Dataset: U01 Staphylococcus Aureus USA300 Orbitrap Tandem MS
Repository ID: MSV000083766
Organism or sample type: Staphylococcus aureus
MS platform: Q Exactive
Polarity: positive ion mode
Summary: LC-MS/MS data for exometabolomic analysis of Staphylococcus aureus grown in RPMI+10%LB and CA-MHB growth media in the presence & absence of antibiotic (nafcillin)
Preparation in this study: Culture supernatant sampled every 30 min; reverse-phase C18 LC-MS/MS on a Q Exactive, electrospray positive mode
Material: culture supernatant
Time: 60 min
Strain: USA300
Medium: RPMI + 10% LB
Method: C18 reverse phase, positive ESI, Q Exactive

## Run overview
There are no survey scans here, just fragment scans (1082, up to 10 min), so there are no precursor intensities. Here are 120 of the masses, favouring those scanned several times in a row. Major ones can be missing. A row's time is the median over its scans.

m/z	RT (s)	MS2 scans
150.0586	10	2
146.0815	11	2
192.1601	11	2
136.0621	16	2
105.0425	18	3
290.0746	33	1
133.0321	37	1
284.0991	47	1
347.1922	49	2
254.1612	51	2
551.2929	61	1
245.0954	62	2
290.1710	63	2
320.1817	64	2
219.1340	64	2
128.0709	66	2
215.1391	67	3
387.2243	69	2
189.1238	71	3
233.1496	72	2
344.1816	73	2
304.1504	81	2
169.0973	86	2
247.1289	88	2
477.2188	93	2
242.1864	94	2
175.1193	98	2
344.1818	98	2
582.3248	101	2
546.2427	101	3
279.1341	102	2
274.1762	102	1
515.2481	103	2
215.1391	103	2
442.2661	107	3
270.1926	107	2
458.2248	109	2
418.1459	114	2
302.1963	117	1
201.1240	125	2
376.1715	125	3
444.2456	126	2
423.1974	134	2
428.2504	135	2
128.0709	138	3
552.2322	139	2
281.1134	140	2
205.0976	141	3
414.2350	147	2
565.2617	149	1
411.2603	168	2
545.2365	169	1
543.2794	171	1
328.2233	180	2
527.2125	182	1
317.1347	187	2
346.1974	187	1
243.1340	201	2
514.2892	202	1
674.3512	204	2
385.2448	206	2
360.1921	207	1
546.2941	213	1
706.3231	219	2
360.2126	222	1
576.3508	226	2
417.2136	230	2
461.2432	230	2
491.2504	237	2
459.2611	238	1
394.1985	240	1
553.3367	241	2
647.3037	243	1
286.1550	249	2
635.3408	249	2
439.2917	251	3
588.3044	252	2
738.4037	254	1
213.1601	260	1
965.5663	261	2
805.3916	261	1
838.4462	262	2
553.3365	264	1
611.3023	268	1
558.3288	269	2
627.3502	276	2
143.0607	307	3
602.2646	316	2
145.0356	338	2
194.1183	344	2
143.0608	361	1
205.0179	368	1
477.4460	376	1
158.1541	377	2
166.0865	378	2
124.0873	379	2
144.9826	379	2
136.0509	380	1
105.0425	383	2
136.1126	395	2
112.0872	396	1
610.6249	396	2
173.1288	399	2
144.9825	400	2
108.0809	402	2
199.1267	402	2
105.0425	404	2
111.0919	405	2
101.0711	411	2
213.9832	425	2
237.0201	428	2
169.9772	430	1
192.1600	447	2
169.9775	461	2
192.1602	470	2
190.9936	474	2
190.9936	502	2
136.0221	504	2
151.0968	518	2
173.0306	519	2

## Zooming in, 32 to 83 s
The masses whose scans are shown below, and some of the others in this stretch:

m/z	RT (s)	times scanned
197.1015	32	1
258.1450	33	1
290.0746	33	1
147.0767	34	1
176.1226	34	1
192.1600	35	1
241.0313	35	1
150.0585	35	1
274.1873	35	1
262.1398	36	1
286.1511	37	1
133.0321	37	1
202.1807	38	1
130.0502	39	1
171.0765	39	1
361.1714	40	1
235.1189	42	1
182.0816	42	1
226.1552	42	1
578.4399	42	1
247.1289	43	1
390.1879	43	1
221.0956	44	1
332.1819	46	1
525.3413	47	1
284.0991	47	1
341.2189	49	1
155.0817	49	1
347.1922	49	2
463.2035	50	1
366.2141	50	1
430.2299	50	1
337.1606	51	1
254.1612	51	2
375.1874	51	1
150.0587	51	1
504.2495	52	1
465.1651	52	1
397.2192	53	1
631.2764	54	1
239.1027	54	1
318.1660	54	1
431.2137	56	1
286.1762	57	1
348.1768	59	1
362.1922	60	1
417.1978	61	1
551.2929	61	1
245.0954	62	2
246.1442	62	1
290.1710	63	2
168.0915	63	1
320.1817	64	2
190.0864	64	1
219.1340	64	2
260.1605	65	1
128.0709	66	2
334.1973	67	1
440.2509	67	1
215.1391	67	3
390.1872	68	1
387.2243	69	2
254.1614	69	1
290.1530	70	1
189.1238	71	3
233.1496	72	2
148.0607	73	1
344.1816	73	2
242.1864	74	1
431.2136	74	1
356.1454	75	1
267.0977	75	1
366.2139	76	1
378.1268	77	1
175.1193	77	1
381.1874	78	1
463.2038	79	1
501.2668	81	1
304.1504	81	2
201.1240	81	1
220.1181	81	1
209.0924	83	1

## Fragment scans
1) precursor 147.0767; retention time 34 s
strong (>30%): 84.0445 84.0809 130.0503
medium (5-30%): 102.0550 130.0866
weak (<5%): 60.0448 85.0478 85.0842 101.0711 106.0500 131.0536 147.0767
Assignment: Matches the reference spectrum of Glutamine. Formula C5H10N2O3, ion [M+H]+, structure N=C(O)CCC(N)C(=O)O.
Peak formulas, by exact mass:
- 147.0767 C5H11N2O3+ precursor
- 130.0503 C5H8NO3+ loss of NH3
- 102.0550 C4H8NO2+ loss of CH3NO
- 101.0711 C4H9N2O+ loss of CH2O2
- 84.0445 C4H6NO+ loss of CH5NO2

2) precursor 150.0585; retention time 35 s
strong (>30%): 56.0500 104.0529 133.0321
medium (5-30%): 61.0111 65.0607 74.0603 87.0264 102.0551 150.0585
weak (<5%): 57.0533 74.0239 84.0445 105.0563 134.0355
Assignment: [M+H]+ of Methionine (C5H11NO2S); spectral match. C(N)(CCSC)C(=O)O.
Peak formulas, by exact mass:
- 150.0585 C5H12NO2S+ precursor
- 133.0321 C5H9O2S+ loss of NH3
- 104.0529 C4H10NS+ loss of CH2O2
- 102.0551 C4H8NO2+ loss of CH4S
- 87.0264 C4H7S+ loss of CH5NO2
- 84.0445 C4H6NO+
- 74.0603 C3H8NO+ loss of C2H4OS
- 74.0239 C2H4NO2+ loss of C3H8S
- 61.0111 C2H5S+ loss of C3H7NO2
- 56.0500 C3H6N+ loss of C2H6O2S

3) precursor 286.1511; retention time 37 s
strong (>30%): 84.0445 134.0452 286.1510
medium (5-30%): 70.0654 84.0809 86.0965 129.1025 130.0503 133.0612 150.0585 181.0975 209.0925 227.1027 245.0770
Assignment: C11H20N5O4+; most likely C11H19N5O4 as [M+H]+. No structure assigned. Estimated probability 0.78.
Possible structures for C11H19N5O4 [M+H]+ (probability):
- cyclo(L-arginyl-glutamyl), N=C(N)NCCCC1NC(=O)C(CCC(=O)O)NC1=O 13%
- NC(N)=NCCCC(NC(=O)C1CCC(=O)N1)C(=O)O 8%
- other 79%
Peak formulas, by exact mass:
- 286.1510 C11H20N5O4+ precursor
- 227.1027 C10H15N2O4+ loss of CH5N3
- 209.0925 C10H13N2O3+ loss of CH7N3O
- 181.0975 C9H13N2O2+
- 134.0452 C4H8NO4+
- 133.0612 C4H9N2O3+
- 130.0503 C5H8NO3+
- 129.1025 C6H13N2O+
- 86.0965 C5H12N+
- 84.0809 C5H10N+
- 84.0445 C4H6NO+
- 70.0654 C4H8N+

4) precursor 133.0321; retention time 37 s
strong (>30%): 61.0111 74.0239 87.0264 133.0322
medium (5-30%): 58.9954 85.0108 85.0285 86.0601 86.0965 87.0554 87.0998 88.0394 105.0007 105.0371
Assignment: Elutes with scan 2, and the two masses fit one molecule, C5H11NO2S, as [M+H]+ there and [M+H-NH3]+ here. Without that clue: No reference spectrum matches. Formula: undetermined. Neutral losses: CH2O2 to 87.0264, CH4S to 85.0285. Small ions: 87.0554 C3H7N2O+, 85.0285 C4H5O2+.

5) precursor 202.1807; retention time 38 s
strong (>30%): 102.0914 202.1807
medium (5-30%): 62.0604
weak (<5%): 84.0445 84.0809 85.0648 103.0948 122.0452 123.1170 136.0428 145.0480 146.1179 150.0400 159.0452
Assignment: [M+H]+ of C11H23NO2; a weak lead is 4-Hydroxy-1-(2-hydroxyethyl)-2,2,6,6-tetramethylpiperidine, CC1(C)CC(O)CC(C)(C)N1CCO or something close to it. Estimated probability 0.69.
Possible structures for C11H23NO2 [M+H]+ (probability):
- 4-Hydroxy-1-(2-hydroxyethyl)-2,2,6,6-tetramethylpiperidine, CC1(C)CC(O)CC(C)(C)N1CCO 30%
- 1-hydroxy-2,2,6-trimethyl-6-propylpiperidin-4-ol, CCCC1(C)CC(O)CC(C)(C)N1O 6%
- 1-(2-hydroxyethyl)-2,2,5,5-tetramethylpiperidin-4-ol, CC1(C)CN(CCO)C(C)(C)CC1O 5%
- other 59%
Peak formulas, by exact mass:
- 202.1807 C11H24NO2+ precursor
- 146.1179 C7H16NO2+ loss of C4H8
- 123.1170 C9H15+
- 102.0914 C5H12NO+
- 85.0648 C5H9O+
- 84.0809 C5H10N+
- 84.0445 C4H6NO+
- 62.0604 C2H8NO+

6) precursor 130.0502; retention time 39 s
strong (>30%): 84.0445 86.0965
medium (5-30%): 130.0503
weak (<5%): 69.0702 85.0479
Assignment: Appears at about the same time as scan 1, and the two masses fit one molecule, C5H10N2O3, as [M+H]+ there and [M+H-NH3]+ here. The ion is then C5H8NO3+.
Peak formulas, by exact mass:
- 130.0503 C5H8NO3+ precursor
- 84.0445 C4H6NO+ loss of CH2O2

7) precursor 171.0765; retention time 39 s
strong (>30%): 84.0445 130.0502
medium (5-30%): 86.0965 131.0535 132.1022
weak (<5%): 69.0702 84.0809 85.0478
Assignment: Ion formula C7H11N2O3+; adduct and structure open. Estimated probability 1.00.
Peak formulas, by exact mass:
- 130.0502 C5H8NO3+ loss of C2H3N
- 84.0445 C4H6NO+ loss of C3H5NO2

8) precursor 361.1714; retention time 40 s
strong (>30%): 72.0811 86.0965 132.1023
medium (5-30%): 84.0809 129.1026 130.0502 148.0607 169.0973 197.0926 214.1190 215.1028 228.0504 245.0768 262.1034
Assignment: C14H25N4O7+; most likely C14H24N4O7 as [M+H]+. No structure assigned. Estimated probability 0.96.
Possible structures for C14H24N4O7 [M+H]+ (probability):
- Val-Asn-Glu, CC(C)C(N)C(=O)NC(CC(N)=O)C(=O)NC(CCC(=O)O)C(=O)O 20%
- other 80%
Peak formulas, by exact mass:
- 262.1034 C9H16N3O6+ loss of C5H9NO
- 245.0768 C9H13N2O6+
- 228.0504 C9H10NO6+
- 215.1028 C9H15N2O4+
- 214.1190 C9H16N3O3+
- 197.0926 C9H13N2O3+
- 169.0973 C8H13N2O2+
- 148.0607 C5H10NO4+
- 132.1023 C6H14NO2+
- 130.0502 C5H8NO3+
- 129.1026 C6H13N2O+
- 86.0965 C5H12N+
- 84.0809 C5H10N+
- 72.0811 C4H10N+

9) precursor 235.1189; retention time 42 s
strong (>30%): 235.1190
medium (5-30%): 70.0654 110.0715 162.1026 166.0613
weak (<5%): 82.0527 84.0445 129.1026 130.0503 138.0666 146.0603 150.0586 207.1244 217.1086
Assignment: [M+H]+, C11H14N4O2, O=C1C(Cc2cnc[nH]2)NC(=O)C2CCCN12, Cyclo(his-pro) [level 2].
Peak formulas, by exact mass:
- 235.1190 C11H15N4O2+ precursor
- 217.1086 C11H13N4O+ loss of H2O
- 207.1244 C10H15N4O+ loss of CO
- 166.0613 C7H8N3O2+ loss of C4H7N
- 162.1026 C9H12N3+ loss of C2H3NO2
- 138.0666 C6H8N3O+ loss of C5H7NO
- 110.0715 C5H8N3+
- 70.0654 C4H8N+

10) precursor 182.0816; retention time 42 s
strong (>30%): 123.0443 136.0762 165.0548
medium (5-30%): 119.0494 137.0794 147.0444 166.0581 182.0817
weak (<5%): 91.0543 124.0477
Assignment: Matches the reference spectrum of Tyrosine. Formula C9H11NO3, ion [M+H]+, structure NC(Cc1ccc(O)cc1)C(=O)O.
Peak formulas, by exact mass:
- 182.0817 C9H12NO3+ precursor
- 165.0548 C9H9O3+ loss of NH3
- 147.0444 C9H7O2+ loss of H2O + NH3
- 136.0762 C8H10NO+ loss of CH2O2
- 123.0443 C7H7O2+ loss of C2H5NO
- 119.0494 C8H7O+ loss of CH5NO2
- 91.0543 C7H7+ loss of C2H5NO3

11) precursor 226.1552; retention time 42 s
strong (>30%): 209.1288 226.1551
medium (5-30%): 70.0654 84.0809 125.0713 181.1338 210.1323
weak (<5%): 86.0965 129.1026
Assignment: C11H20N3O2+; most likely C11H19N3O2 as [M+H]+. No structure assigned. Estimated probability 0.98. Class: Carboxylic acids and derivatives.
Possible structures for C11H19N3O2 [M+H]+ (probability):
- NCCCCC1NC(=O)C2CCCN2C1=O 40%
- other 60%
Peak formulas, by exact mass:
- 226.1551 C11H20N3O2+ precursor
- 209.1288 C11H17N2O2+ loss of NH3
- 181.1338 C10H17N2O+ loss of CH3NO
- 125.0713 C6H9N2O+
- 84.0809 C5H10N+
- 70.0654 C4H8N+

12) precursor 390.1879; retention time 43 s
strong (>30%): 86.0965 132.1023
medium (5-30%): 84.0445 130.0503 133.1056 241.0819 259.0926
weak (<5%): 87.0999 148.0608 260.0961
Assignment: [M+H]+ of C16H27N3O8; a weak lead is Glu-Glu-Ile, CCC(C)C(NC(=O)C(CCC(=O)O)NC(=O)C(N)CCC(=O)O)C(=O)O or something close to it. Estimated probability 0.50.
Possible structures for C16H27N3O8 [M+H]+ (probability):
- Glu-Glu-Ile, CCC(C)C(NC(=O)C(CCC(=O)O)NC(=O)C(N)CCC(=O)O)C(=O)O 30%
- Glu-Glu-Leu, CC(C)CC(NC(=O)C(CCC(=O)O)NC(=O)C(N)CCC(=O)O)C(=O)O 10%
- Glu-Ile-Glu, CCC(C)C(NC(=O)C(N)CCC(=O)O)C(=O)NC(CCC(=O)O)C(=O)O 3%
- other 57%
Peak formulas, by exact mass:
- 259.0926 C10H15N2O6+
- 241.0819 C10H13N2O5+
- 132.1023 C6H14NO2+
- 130.0503 C5H8NO3+
- 86.0965 C5H12N+
- 84.0445 C4H6NO+

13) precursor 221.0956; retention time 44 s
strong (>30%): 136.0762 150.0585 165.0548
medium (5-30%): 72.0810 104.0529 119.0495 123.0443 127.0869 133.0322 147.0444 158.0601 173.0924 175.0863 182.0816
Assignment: C8H17N2O3S+; most likely C8H16N2O3S as [M+H]+. No structure assigned. Estimated probability 0.99. Class: Carboxylic acids and derivatives.
Possible structures for C8H16N2O3S [M+H]+ (probability):
- Alanyl-methionine, CSCCC(NC(=O)C(C)N)C(=O)O 44%
- other 56%
Peak formulas, by exact mass:
- 173.0924 C7H13N2O3+ loss of CH4S
- 150.0585 C5H12NO2S+ loss of C3H5NO
- 136.0762 C8H10NO+
- 133.0322 C5H9O2S+ loss of C3H8N2O
- 127.0869 C6H11N2O+ loss of C2H6O2S
- 123.0443 C7H7O2+
- 119.0495 C8H7O+
- 104.0529 C4H10NS+
- 72.0810 C4H10N+

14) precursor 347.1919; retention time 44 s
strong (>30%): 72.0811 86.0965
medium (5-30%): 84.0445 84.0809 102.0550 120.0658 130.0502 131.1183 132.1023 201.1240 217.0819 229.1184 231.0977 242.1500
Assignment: C14H27N4O6+; most likely C14H26N4O6 as [M+H]+. No structure assigned. Estimated probability 0.95.
Possible structures for C14H26N4O6 [M+H]+ (probability):
- Leu-Gln-Ser, CC(C)CC(N)C(=O)NC(CCC(N)=O)C(=O)NC(CO)C(=O)O 10%
- Ile-Gln-Ser, CCC(C)C(N)C(=O)NC(CCC(N)=O)C(=O)NC(CO)C(=O)O 4%
- other 86%
Peak formulas, by exact mass:
- 242.1500 C11H20N3O3+
- 231.0977 C9H15N2O5+
- 229.1184 C10H17N2O4+
- 217.0819 C8H13N2O5+
- 201.1240 C9H17N2O3+
- 132.1023 C6H14NO2+
- 131.1183 C6H15N2O+
- 130.0502 C5H8NO3+
- 120.0658 C4H10NO3+
- 102.0550 C4H8NO2+
- 86.0965 C5H12N+
- 84.0809 C5H10N+
- 84.0445 C4H6NO+
- 72.0811 C4H10N+

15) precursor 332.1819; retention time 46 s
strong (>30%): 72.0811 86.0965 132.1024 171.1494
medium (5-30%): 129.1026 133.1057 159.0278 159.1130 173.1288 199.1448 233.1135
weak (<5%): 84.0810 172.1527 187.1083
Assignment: C14H26N3O6+; most likely C14H25N3O6 as [M+H]+. No structure assigned. Estimated probability 0.92.
Possible structures for C14H25N3O6 [M+H]+ (probability):
- Val-Val-Asp, CC(C)C(N)C(=O)NC(C(=O)NC(CC(=O)O)C(=O)O)C(C)C 16%
- other 84%
Peak formulas, by exact mass:
- 233.1135 C9H17N2O5+ loss of C5H9NO
- 199.1448 C10H19N2O2+
- 187.1083 C8H15N2O3+
- 173.1288 C8H17N2O2+
- 171.1494 C9H19N2O+
- 159.1130 C7H15N2O2+
- 132.1024 C6H14NO2+
- 129.1026 C6H13N2O+
- 86.0965 C5H12N+
- 72.0811 C4H10N+

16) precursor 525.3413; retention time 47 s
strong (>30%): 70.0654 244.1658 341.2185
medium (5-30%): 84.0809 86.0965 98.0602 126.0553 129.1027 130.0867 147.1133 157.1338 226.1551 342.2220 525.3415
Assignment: C25H45N6O6+; most likely C25H44N6O6 as [M+H]+. No structure assigned. Estimated probability 0.97.
Possible structures for C25H44N6O6 [M+H]+ (probability):
- CCC(C)C(NC(=O)C(C)N)C(=O)N1CCCC1C(=O)N1CCCC1C(=O)NC(CCCCN)C(=O)O (in silico) 15%
- CC(C)CC(NC(=O)C(C)N)C(=O)N1CCCC1C(=O)N1CCCC1C(=O)NC(CCCCN)C(=O)O (in silico) 9%
- other 76%
Peak formulas, by exact mass:
- 525.3415 C25H45N6O6+ precursor
- 341.2185 C16H29N4O4+
- 244.1658 C11H22N3O3+
- 226.1551 C11H20N3O2+
- 157.1338 C8H17N2O+
- 147.1133 C6H15N2O2+
- 130.0867 C6H12NO2+
- 129.1027 C6H13N2O+
- 126.0553 C6H8NO2+
- 98.0602 C5H8NO+
- 86.0965 C5H12N+
- 84.0809 C5H10N+
- 70.0654 C4H8N+

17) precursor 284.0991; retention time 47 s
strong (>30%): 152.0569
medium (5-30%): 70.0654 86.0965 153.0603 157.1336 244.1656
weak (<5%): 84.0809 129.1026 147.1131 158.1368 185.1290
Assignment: [M+H]+ of C10H13N5O5; a weak lead is Guanosine, Nc1nc2c(ncn2C2OC(CO)C(O)C2O)c(=O)[nH]1 or something close to it. Estimated probability 0.54.
Possible structures for C10H13N5O5 [M+H]+ (probability):
- Guanosine, Nc1nc2c(ncn2C2OC(CO)C(O)C2O)c(=O)[nH]1 36%
- Crotonoside, Nc1nc(O)nc2c1ncn2C1OC(CO)C(O)C1O 4%
- other 60%
Peak formulas, by exact mass:
- 152.0569 C5H6N5O+
- 70.0654 C4H8N+

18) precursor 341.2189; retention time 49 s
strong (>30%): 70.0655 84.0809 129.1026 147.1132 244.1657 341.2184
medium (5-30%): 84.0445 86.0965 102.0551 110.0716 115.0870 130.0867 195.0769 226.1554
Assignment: Formula C16H28N4O4, ion [M+H]+. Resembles prolylprolyllysine (NCCCCC(NC(=O)C1CCCN1C(=O)C1CCCN1)C(=O)O) but not peak for peak; possibly an isomer.
Peak formulas, by exact mass:
- 341.2184 C16H29N4O4+ precursor
- 244.1657 C11H22N3O3+ loss of C5H7NO
- 226.1554 C11H20N3O2+
- 147.1132 C6H15N2O2+
- 130.0867 C6H12NO2+
- 129.1026 C6H13N2O+
- 110.0716 C5H8N3+
- 86.0965 C5H12N+
- 84.0809 C5H10N+
- 84.0445 C4H6NO+
- 70.0655 C4H8N+

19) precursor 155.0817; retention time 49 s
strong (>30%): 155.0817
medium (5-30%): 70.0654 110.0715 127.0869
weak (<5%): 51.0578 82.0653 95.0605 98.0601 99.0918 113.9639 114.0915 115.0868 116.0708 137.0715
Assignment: Ion formula C7H11N2O2+; adduct and structure open. Estimated probability 1.00.
Possible structures (probability):
- Cyclo-prolylglycine, O=C1NCC(=O)N2CCCC12 as [M+H]+ 38%
- Glycyl-L-proline, NCC(=O)N1CCCC1C(=O)O as [M+H-H2O]+ 8%
- other 54%
Peak formulas, by exact mass:
- 155.0817 C7H11N2O2+ precursor
- 137.0715 C7H9N2O+ loss of H2O
- 127.0869 C6H11N2O+ loss of CO
- 116.0708 C5H10NO2+ loss of C2HN
- 99.0918 C5H11N2+ loss of C2O2
- 98.0601 C5H8NO+ loss of C2H3NO
- 95.0605 C5H7N2+ loss of C2H4O2
- 82.0653 C5H8N+ loss of C2H3NO2
- 70.0654 C4H8N+ loss of C3H3NO2

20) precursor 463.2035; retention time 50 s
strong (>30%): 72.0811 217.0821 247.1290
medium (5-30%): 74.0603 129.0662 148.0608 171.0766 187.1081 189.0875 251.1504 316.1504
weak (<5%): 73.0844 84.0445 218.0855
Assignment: C18H31N4O10+; most likely C18H30N4O10 as [M+H]+. No structure assigned. Estimated probability 0.99.
Possible structures for C18H30N4O10 [M+H]+ (probability):
- CC(C)C(NC(=O)C(CC(=O)O)NC(=O)C(N)C(C)O)C(=O)NC(CCC(=O)O)C(=O)O (in silico) 21%
- other 79%
Peak formulas, by exact mass:
- 316.1504 C13H22N3O6+
- 251.1504 C12H19N4O2+
- 247.1290 C10H19N2O5+
- 217.0821 C8H13N2O5+
- 189.0875 C7H13N2O4+
- 187.1081 C8H15N2O3+
- 171.0766 C7H11N2O3+
- 148.0608 C5H10NO4+
- 129.0662 C5H9N2O2+
- 84.0445 C4H6NO+
- 74.0603 C3H8NO+
- 72.0811 C4H10N+

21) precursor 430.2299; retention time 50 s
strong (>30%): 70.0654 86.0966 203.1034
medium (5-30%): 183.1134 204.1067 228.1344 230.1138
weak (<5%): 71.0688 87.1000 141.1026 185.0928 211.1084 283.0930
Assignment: C18H32N5O7+; most likely C18H31N5O7 as [M+H]+. No structure assigned. Estimated probability 1.00.
Possible structures for C18H31N5O7 [M+H]+ (probability):
- CCC(C)C(N)C(=O)NC(CC(N)=O)C(=O)N1CCCC1C(=O)NC(CO)C(=O)O (in silico) 14%
- other 86%
Peak formulas, by exact mass:
- 230.1138 C9H16N3O4+
- 228.1344 C10H18N3O3+
- 211.1084 C10H15N2O3+
- 203.1034 C8H15N2O4+
- 183.1134 C9H15N2O2+
- 86.0966 C5H12N+
- 70.0654 C4H8N+

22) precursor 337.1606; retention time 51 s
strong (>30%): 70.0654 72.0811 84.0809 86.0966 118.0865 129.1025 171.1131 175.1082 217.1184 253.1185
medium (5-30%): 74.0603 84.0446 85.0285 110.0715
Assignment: C13H25N2O8+; most likely C13H24N2O8 as [M+H]+. No structure assigned. Estimated probability 0.89.
Peak formulas, by exact mass:
- 253.1185 C12H17N2O4+
- 217.1184 C9H17N2O4+
- 175.1082 C7H15N2O3+
- 171.1131 C8H15N2O2+
- 129.1025 C6H13N2O+
- 118.0865 C5H12NO2+
- 86.0966 C5H12N+
- 85.0285 C4H5O2+
- 84.0809 C5H10N+
- 84.0446 C4H6NO+
- 74.0603 C3H8NO+
- 72.0811 C4H10N+
- 70.0654 C4H8N+

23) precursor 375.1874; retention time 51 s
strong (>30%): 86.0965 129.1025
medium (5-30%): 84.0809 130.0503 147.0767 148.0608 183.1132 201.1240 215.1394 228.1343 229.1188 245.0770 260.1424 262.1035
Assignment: [M+H]+ of C15H26N4O7; a weak lead is Ile-Glu-Asn, CCC(C)C(N)C(=O)NC(CCC(=O)O)C(=O)NC(CC(N)=O)C(=O)O or something close to it. Estimated probability 0.50.
Peak formulas, by exact mass:
- 262.1035 C9H16N3O6+
- 245.0770 C9H13N2O6+
- 229.1188 C10H17N2O4+
- 228.1343 C10H18N3O3+
- 215.1394 C10H19N2O3+
- 201.1240 C9H17N2O3+
- 183.1132 C9H15N2O2+
- 148.0608 C5H10NO4+
- 147.0767 C5H11N2O3+
- 130.0503 C5H8NO3+
- 129.1025 C6H13N2O+
- 86.0965 C5H12N+
- 84.0809 C5H10N+

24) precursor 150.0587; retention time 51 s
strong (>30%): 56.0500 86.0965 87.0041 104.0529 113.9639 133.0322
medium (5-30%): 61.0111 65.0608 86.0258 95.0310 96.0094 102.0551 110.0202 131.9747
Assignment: Ion formula C5H12NO2S+; adduct and structure open. Estimated probability 0.94. Class: Carboxylic acids and derivatives.
Peak formulas, by exact mass:
- 133.0322 C5H9O2S+ loss of NH3
- 104.0529 C4H10NS+ loss of CH2O2
- 102.0551 C4H8NO2+ loss of CH4S
- 86.0965 C5H12N+ loss of O2S
- 61.0111 C2H5S+ loss of C3H7NO2
- 56.0500 C3H6N+ loss of C2H6O2S

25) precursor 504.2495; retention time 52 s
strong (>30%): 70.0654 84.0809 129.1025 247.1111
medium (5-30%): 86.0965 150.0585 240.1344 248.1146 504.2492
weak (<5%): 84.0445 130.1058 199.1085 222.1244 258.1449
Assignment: Ion formula C21H38N5O7S+; adduct and structure open. Estimated probability 1.00.
Peak formulas, by exact mass:
- 504.2492 C21H38N5O7S+ precursor
- 258.1449 C11H20N3O4+
- 247.1111 C10H19N2O3S+
- 240.1344 C11H18N3O3+
- 150.0585 C5H12NO2S+
- 129.1025 C6H13N2O+
- 86.0965 C5H12N+
- 84.0809 C5H10N+
- 70.0654 C4H8N+

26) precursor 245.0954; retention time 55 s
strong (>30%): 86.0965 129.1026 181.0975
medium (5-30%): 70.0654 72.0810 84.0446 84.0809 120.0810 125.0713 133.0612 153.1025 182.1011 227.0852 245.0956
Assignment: Tentative composition C10H17N2O3S+. This spectrum alone may not be enough to confirm it. Estimated probability 0.77.
Peak formulas, by exact mass:
- 245.0956 C10H17N2O3S+ precursor
- 227.0852 C10H15N2O2S+ loss of H2O
- 181.0975 C9H13N2O2+ loss of CH4OS
- 153.1025 C8H13N2O+ loss of C2H4O2S
- 133.0612 C4H9N2O3+
- 129.1026 C6H13N2O+
- 125.0713 C6H9N2O+
- 120.0810 C8H10N+
- 86.0965 C5H12N+
- 84.0809 C5H10N+
- 84.0446 C4H6NO+
- 72.0810 C4H10N+
- 70.0654 C4H8N+

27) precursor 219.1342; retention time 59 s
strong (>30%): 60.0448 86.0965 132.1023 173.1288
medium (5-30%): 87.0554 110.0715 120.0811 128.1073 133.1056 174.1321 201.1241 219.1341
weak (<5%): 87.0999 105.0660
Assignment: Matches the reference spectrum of Serylleucine. Formula C9H18N2O4, ion [M+H]+, structure CC(C)CC(NC(=O)C(N)CO)C(=O)O. The isomer Ser-Ile (CCC(C)C(NC(=O)C(N)CO)C(=O)O) fits about as well.
Peak formulas, by exact mass:
- 219.1341 C9H19N2O4+ precursor
- 201.1241 C9H17N2O3+ loss of H2O
- 173.1288 C8H17N2O2+ loss of CH2O2
- 132.1023 C6H14NO2+ loss of C3H5NO2
- 128.1073 C7H14NO+ loss of C2H5NO3
- 105.0660 C3H9N2O2+
- 87.0554 C3H7N2O+
- 86.0965 C5H12N+
- 60.0448 C2H6NO+

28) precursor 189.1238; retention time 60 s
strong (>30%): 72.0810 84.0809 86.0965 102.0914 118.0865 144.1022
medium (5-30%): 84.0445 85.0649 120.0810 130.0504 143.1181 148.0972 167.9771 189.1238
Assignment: C8H17N2O3+; most likely C8H16N2O3 as [M+H]+. No structure assigned. Estimated probability 0.95.
Peak formulas, by exact mass:
- 189.1238 C8H17N2O3+ precursor
- 148.0972 C6H14NO3+ loss of C2H3N
- 144.1022 C7H14NO2+ loss of CH3NO
- 143.1181 C7H15N2O+ loss of CH2O2
- 130.0504 C5H8NO3+ loss of C3H9N
- 118.0865 C5H12NO2+ loss of C3H5NO
- 102.0914 C5H12NO+ loss of C3H5NO2
- 86.0965 C5H12N+
- 85.0649 C5H9O+
- 84.0809 C5H10N+
- 84.0445 C4H6NO+
- 72.0810 C4H10N+

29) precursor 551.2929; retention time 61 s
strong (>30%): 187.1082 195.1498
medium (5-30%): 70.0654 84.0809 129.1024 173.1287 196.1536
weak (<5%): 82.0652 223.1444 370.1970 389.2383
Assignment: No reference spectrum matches. Tentative formulas, best first: C23H43N4O11+, score 0.27. Small ions: 173.1287 C8H17N2O2+, 129.1024 C6H13N2O+, 84.0809 C5H10N+, 70.0654 C4H8N+. Often a marker: 70.0654 (proline immonium); isomers are possible.

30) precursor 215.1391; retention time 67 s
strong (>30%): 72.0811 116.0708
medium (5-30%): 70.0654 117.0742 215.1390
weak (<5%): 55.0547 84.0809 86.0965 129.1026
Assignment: Putatively Valylproline (C10H18N2O3, [M+H]+): C1CC(C(=O)O)N(C(=O)C(N)C(C)C)C1.
Peak formulas, by exact mass:
- 215.1390 C10H19N2O3+ precursor
- 129.1026 C6H13N2O+ loss of C4H6O2
- 116.0708 C5H10NO2+ (*N1CCCC1C(=O)O)
- 86.0965 C5H12N+
- 84.0809 C5H10N+
- 72.0811 C4H10N+ valine immonium
- 70.0654 C4H8N+ pyrrolinium (proline/pyrrolidine immonium)
- 55.0547 C4H7+

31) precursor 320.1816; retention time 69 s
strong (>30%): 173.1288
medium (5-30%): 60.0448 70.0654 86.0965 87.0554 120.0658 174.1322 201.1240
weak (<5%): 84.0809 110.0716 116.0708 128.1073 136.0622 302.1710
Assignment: C13H26N3O6+; most likely C13H25N3O6 as [M+H]+. No structure assigned. Estimated probability 1.00.
Peak formulas, by exact mass:
- 302.1710 C13H24N3O5+ loss of H2O
- 201.1240 C9H17N2O3+
- 173.1288 C8H17N2O2+
- 128.1073 C7H14NO+
- 120.0658 C4H10NO3+
- 87.0554 C3H7N2O+
- 86.0965 C5H12N+
- 70.0654 C4H8N+
- 60.0448 C2H6NO+

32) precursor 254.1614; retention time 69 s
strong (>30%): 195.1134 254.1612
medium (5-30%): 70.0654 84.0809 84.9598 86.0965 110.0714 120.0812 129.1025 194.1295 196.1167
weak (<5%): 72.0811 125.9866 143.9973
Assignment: Tentative composition C11H20N5O2+. Estimated probability 0.55.
Peak formulas, by exact mass:
- 254.1612 C11H20N5O2+ precursor
- 195.1134 C10H15N2O2+ loss of CH5N3
- 194.1295 C10H16N3O+ loss of CH4N2O
- 129.1025 C6H13N2O+
- 120.0812 C8H10N+
- 110.0714 C5H8N3+
- 86.0965 C5H12N+
- 84.0809 C5H10N+
- 72.0811 C4H10N+
- 70.0654 C4H8N+

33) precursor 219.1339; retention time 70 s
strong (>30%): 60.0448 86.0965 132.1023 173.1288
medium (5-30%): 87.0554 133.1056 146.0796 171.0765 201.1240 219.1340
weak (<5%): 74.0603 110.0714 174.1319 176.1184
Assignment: [M+H]+ of Serylleucine (C9H18N2O4); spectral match. CC(C)CC(NC(=O)C(N)CO)C(=O)O The isomer Ser-Ile (CCC(C)C(NC(=O)C(N)CO)C(=O)O) fits about as well.
Peak formulas, by exact mass:
- 219.1340 C9H19N2O4+ precursor
- 201.1240 C9H17N2O3+ loss of H2O
- 173.1288 C8H17N2O2+ loss of CH2O2
- 132.1023 C6H14NO2+ loss of C3H5NO2
- 87.0554 C3H7N2O+
- 86.0965 C5H12N+
- 74.0603 C3H8NO+
- 60.0448 C2H6NO+

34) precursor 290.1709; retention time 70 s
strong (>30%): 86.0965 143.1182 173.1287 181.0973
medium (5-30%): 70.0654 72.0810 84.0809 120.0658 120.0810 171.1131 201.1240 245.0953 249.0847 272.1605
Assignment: C12H24N3O5+; most likely C12H23N3O5 as [M+H]+. No structure assigned. Estimated probability 0.93.
Possible structures for C12H23N3O5 [M+H]+ (probability):
- Leu-Ser-Ala, CC(C)CC(N)C(=O)NC(CO)C(=O)NC(C)C(=O)O 8%
- Ser-Leu-Ala, CC(C)CC(NC(=O)C(N)CO)C(=O)NC(C)C(=O)O 7%
- Gly-Leu-Thr, CC(C)CC(NC(=O)CN)C(=O)NC(C(=O)O)C(C)O 6%
- other 79%
Peak formulas, by exact mass:
- 272.1605 C12H22N3O4+ loss of H2O
- 201.1240 C9H17N2O3+ loss of C3H7NO2
- 181.0973 C9H13N2O2+
- 173.1287 C8H17N2O2+
- 171.1131 C8H15N2O2+
- 143.1182 C7H15N2O+
- 120.0810 C8H10N+
- 120.0658 C4H10NO3+
- 86.0965 C5H12N+
- 84.0809 C5H10N+
- 72.0810 C4H10N+
- 70.0654 C4H8N+

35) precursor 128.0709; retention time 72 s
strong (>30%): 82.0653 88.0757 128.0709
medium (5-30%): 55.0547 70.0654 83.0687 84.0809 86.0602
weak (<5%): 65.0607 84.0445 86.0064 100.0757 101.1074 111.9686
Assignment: C6H10NO2+; most likely C6H9NO2 as [M+H]+. No structure assigned. Estimated probability 0.82. Class: Carboxylic acids and derivatives.
Possible structures for C6H9NO2 [M+H]+ (probability):
- 2,3,4,5-tetrahydropyridine-2-carboxylic acid, O=C(O)C1CCCC=N1 10%
- 4-methyl-2,3-dihydro-1H-pyrrole-2-carboxylic acid, CC1=CNC(C(=O)O)C1 6%
- other 84%
Peak formulas, by exact mass:
- 128.0709 C6H10NO2+ precursor
- 100.0757 C5H10NO+ loss of CO
- 86.0602 C4H8NO+ loss of C2H2O
- 84.0809 C5H10N+ loss of CO2
- 82.0653 C5H8N+ loss of CH2O2
- 70.0654 C4H8N+ loss of C2H2O2
- 55.0547 C4H7+ loss of C2H3NO2

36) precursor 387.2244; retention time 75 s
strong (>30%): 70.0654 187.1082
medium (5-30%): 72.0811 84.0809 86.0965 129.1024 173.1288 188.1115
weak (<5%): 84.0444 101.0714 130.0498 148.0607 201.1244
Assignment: C17H31N4O6+; most likely C17H30N4O6 as [M+H]+. No structure assigned. Estimated probability 0.98.
Possible structures for C17H30N4O6 [M+H]+ (probability):
- CC(NC(=O)C1CCCN1C(=O)C(NC(=O)C(N)C(C)O)C(C)C)C(=O)O (in silico) 21%
- other 79%
Peak formulas, by exact mass:
- 187.1082 C8H15N2O3+
- 173.1288 C8H17N2O2+
- 148.0607 C5H10NO4+
- 130.0498 C5H8NO3+
- 129.1024 C6H13N2O+
- 86.0965 C5H12N+
- 84.0809 C5H10N+
- 72.0811 C4H10N+
- 70.0654 C4H8N+

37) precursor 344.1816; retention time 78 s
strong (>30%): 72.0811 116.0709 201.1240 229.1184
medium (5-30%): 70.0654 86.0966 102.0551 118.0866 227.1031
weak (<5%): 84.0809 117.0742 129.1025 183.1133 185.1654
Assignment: C15H26N3O6+; most likely C15H25N3O6 as [M+H]+. No structure assigned. Estimated probability 0.99.
Possible structures for C15H25N3O6 [M+H]+ (probability):
- Val-Glu-Pro, CC(C)C(N)C(=O)NC(CCC(=O)O)C(=O)N1CCCC1C(=O)O 38%
- Glu-Val-Pro, CC(C)C(NC(=O)C(N)CCC(=O)O)C(=O)N1CCCC1C(=O)O 11%
- other 51%
Peak formulas, by exact mass:
- 229.1184 C10H17N2O4+
- 227.1031 C10H15N2O4+
- 201.1240 C9H17N2O3+
- 185.1654 C10H21N2O+
- 129.1025 C6H13N2O+
- 118.0866 C5H12NO2+
- 116.0709 C5H10NO2+
- 102.0551 C4H8NO2+
- 86.0966 C5H12N+
- 84.0809 C5H10N+
- 72.0811 C4H10N+
- 70.0654 C4H8N+

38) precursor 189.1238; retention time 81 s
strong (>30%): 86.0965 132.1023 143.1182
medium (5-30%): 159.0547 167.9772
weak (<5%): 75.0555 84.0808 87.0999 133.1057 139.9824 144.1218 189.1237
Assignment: C8H17N2O3+; most likely C8H16N2O3 as [M+H]+. No structure assigned. Estimated probability 0.96. Class: Carboxylic acids and derivatives.
Possible structures for C8H16N2O3 [M+H]+ (probability):
- Gly-Ile, CCC(C)C(NC(=O)CN)C(=O)O 15%
- Gly-Leu, CC(C)CC(NC(=O)CN)C(=O)O 12%
- other 73%
Peak formulas, by exact mass:
- 189.1237 C8H17N2O3+ precursor
- 143.1182 C7H15N2O+ loss of CH2O2
- 132.1023 C6H14NO2+ loss of C2H3NO
- 86.0965 C5H12N+

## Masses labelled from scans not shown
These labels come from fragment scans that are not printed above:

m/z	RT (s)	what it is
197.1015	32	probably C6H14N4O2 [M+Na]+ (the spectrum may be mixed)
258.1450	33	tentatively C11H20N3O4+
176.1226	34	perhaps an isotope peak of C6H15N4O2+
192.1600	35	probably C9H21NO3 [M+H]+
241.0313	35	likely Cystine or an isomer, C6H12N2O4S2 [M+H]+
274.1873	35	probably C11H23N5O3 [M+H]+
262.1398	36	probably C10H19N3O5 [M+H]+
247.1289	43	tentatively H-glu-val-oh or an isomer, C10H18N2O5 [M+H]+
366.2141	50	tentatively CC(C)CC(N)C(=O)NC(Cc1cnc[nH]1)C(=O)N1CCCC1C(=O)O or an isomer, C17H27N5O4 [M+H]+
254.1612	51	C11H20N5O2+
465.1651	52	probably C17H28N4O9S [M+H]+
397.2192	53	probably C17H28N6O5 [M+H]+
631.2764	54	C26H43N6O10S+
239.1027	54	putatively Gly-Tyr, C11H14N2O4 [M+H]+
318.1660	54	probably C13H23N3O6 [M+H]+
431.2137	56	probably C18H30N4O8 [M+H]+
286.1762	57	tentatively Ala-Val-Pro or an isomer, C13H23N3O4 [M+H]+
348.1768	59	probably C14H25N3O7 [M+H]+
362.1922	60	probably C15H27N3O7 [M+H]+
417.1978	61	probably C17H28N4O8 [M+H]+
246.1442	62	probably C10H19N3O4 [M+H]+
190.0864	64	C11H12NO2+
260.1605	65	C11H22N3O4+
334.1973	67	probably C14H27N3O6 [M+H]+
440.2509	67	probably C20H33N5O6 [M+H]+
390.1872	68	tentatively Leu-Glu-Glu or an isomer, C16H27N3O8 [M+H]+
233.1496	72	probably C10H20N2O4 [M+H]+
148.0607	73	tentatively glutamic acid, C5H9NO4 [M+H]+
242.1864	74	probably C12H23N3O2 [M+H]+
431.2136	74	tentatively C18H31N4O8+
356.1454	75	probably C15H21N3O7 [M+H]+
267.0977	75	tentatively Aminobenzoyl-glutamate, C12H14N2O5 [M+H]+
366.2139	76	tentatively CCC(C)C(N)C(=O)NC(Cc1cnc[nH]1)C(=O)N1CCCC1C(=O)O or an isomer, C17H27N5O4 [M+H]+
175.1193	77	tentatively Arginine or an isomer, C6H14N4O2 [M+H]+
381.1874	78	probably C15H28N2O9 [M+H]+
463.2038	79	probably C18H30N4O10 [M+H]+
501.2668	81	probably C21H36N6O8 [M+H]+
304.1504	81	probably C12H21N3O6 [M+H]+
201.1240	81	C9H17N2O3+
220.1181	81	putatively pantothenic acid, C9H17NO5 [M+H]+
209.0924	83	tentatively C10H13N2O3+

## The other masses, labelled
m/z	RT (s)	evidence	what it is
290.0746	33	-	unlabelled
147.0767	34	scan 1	putatively Glutamine, C5H10N2O3 [M+H]+
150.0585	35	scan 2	putatively Methionine, C5H11NO2S [M+H]+
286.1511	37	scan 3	probably C11H19N5O4 [M+H]+
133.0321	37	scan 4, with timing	probably [M+H-NH3]+ of the molecule that gives 150.0585 (putatively Methionine)
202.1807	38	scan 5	tentatively 4-Hydroxy-1-(2-hydroxyethyl)-2,2,6,6-tetramethylpiperidine or an isomer, C11H23NO2 [M+H]+, usually a lab contaminant
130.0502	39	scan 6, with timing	probably [M+H-NH3]+ of the molecule that gives 147.0767 (putatively Glutamine)
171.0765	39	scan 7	C7H11N2O3+
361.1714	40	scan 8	probably C14H24N4O7 [M+H]+
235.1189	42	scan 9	putatively Cyclo(his-pro), C11H14N4O2 [M+H]+
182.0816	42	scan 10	putatively Tyrosine, C9H11NO3 [M+H]+
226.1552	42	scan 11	probably C11H19N3O2 [M+H]+
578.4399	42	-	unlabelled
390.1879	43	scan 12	tentatively Glu-Glu-Ile or an isomer, C16H27N3O8 [M+H]+
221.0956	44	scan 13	probably C8H16N2O3S [M+H]+
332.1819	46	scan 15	probably C14H25N3O6 [M+H]+
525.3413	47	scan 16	probably C25H44N6O6 [M+H]+
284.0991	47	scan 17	tentatively Guanosine or an isomer, C10H13N5O5 [M+H]+
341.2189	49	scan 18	tentatively prolylprolyllysine or an isomer, C16H28N4O4 [M+H]+
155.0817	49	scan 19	C7H11N2O2+
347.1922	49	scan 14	probably C14H26N4O6 [M+H]+
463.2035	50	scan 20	probably C18H30N4O10 [M+H]+
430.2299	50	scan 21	probably C18H31N5O7 [M+H]+
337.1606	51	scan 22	probably C13H24N2O8 [M+H]+
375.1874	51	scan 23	tentatively Ile-Glu-Asn or an isomer, C15H26N4O7 [M+H]+
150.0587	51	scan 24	C5H12NO2S+
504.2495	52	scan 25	C21H38N5O7S+
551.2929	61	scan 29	unlabelled
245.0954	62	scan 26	tentatively C10H17N2O3S+
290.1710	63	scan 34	probably C12H23N3O5 [M+H]+
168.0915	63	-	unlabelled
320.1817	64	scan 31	probably C13H25N3O6 [M+H]+
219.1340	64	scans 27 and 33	putatively Serylleucine or an isomer, C9H18N2O4 [M+H]+
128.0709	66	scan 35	probably C6H9NO2 [M+H]+
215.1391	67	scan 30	putatively Valylproline, C10H18N2O3 [M+H]+
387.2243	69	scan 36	probably C17H30N4O6 [M+H]+
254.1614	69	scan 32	tentatively C11H20N5O2+
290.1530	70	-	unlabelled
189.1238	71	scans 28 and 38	probably C8H16N2O3 [M+H]+
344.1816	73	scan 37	probably C15H25N3O6 [M+H]+
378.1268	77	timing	probably [M+Na]+ of the molecule that gives 356.1454 (C15H21N3O7)

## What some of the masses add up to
- At 34 s, 2 masses probably come from one molecule, putatively Glutamine (C5H10N2O3): 147.0767 [M+H]+ and 130.0502 [M+H-NH3]+.
- At 35 s, 2 masses probably come from one molecule, putatively Methionine (C5H11NO2S): 150.0585 [M+H]+ and 133.0321 [M+H-NH3]+.
- At 75 s, 2 masses probably come from one molecule, C15H21N3O7: 356.1454 [M+H]+ and 378.1268 [M+Na]+.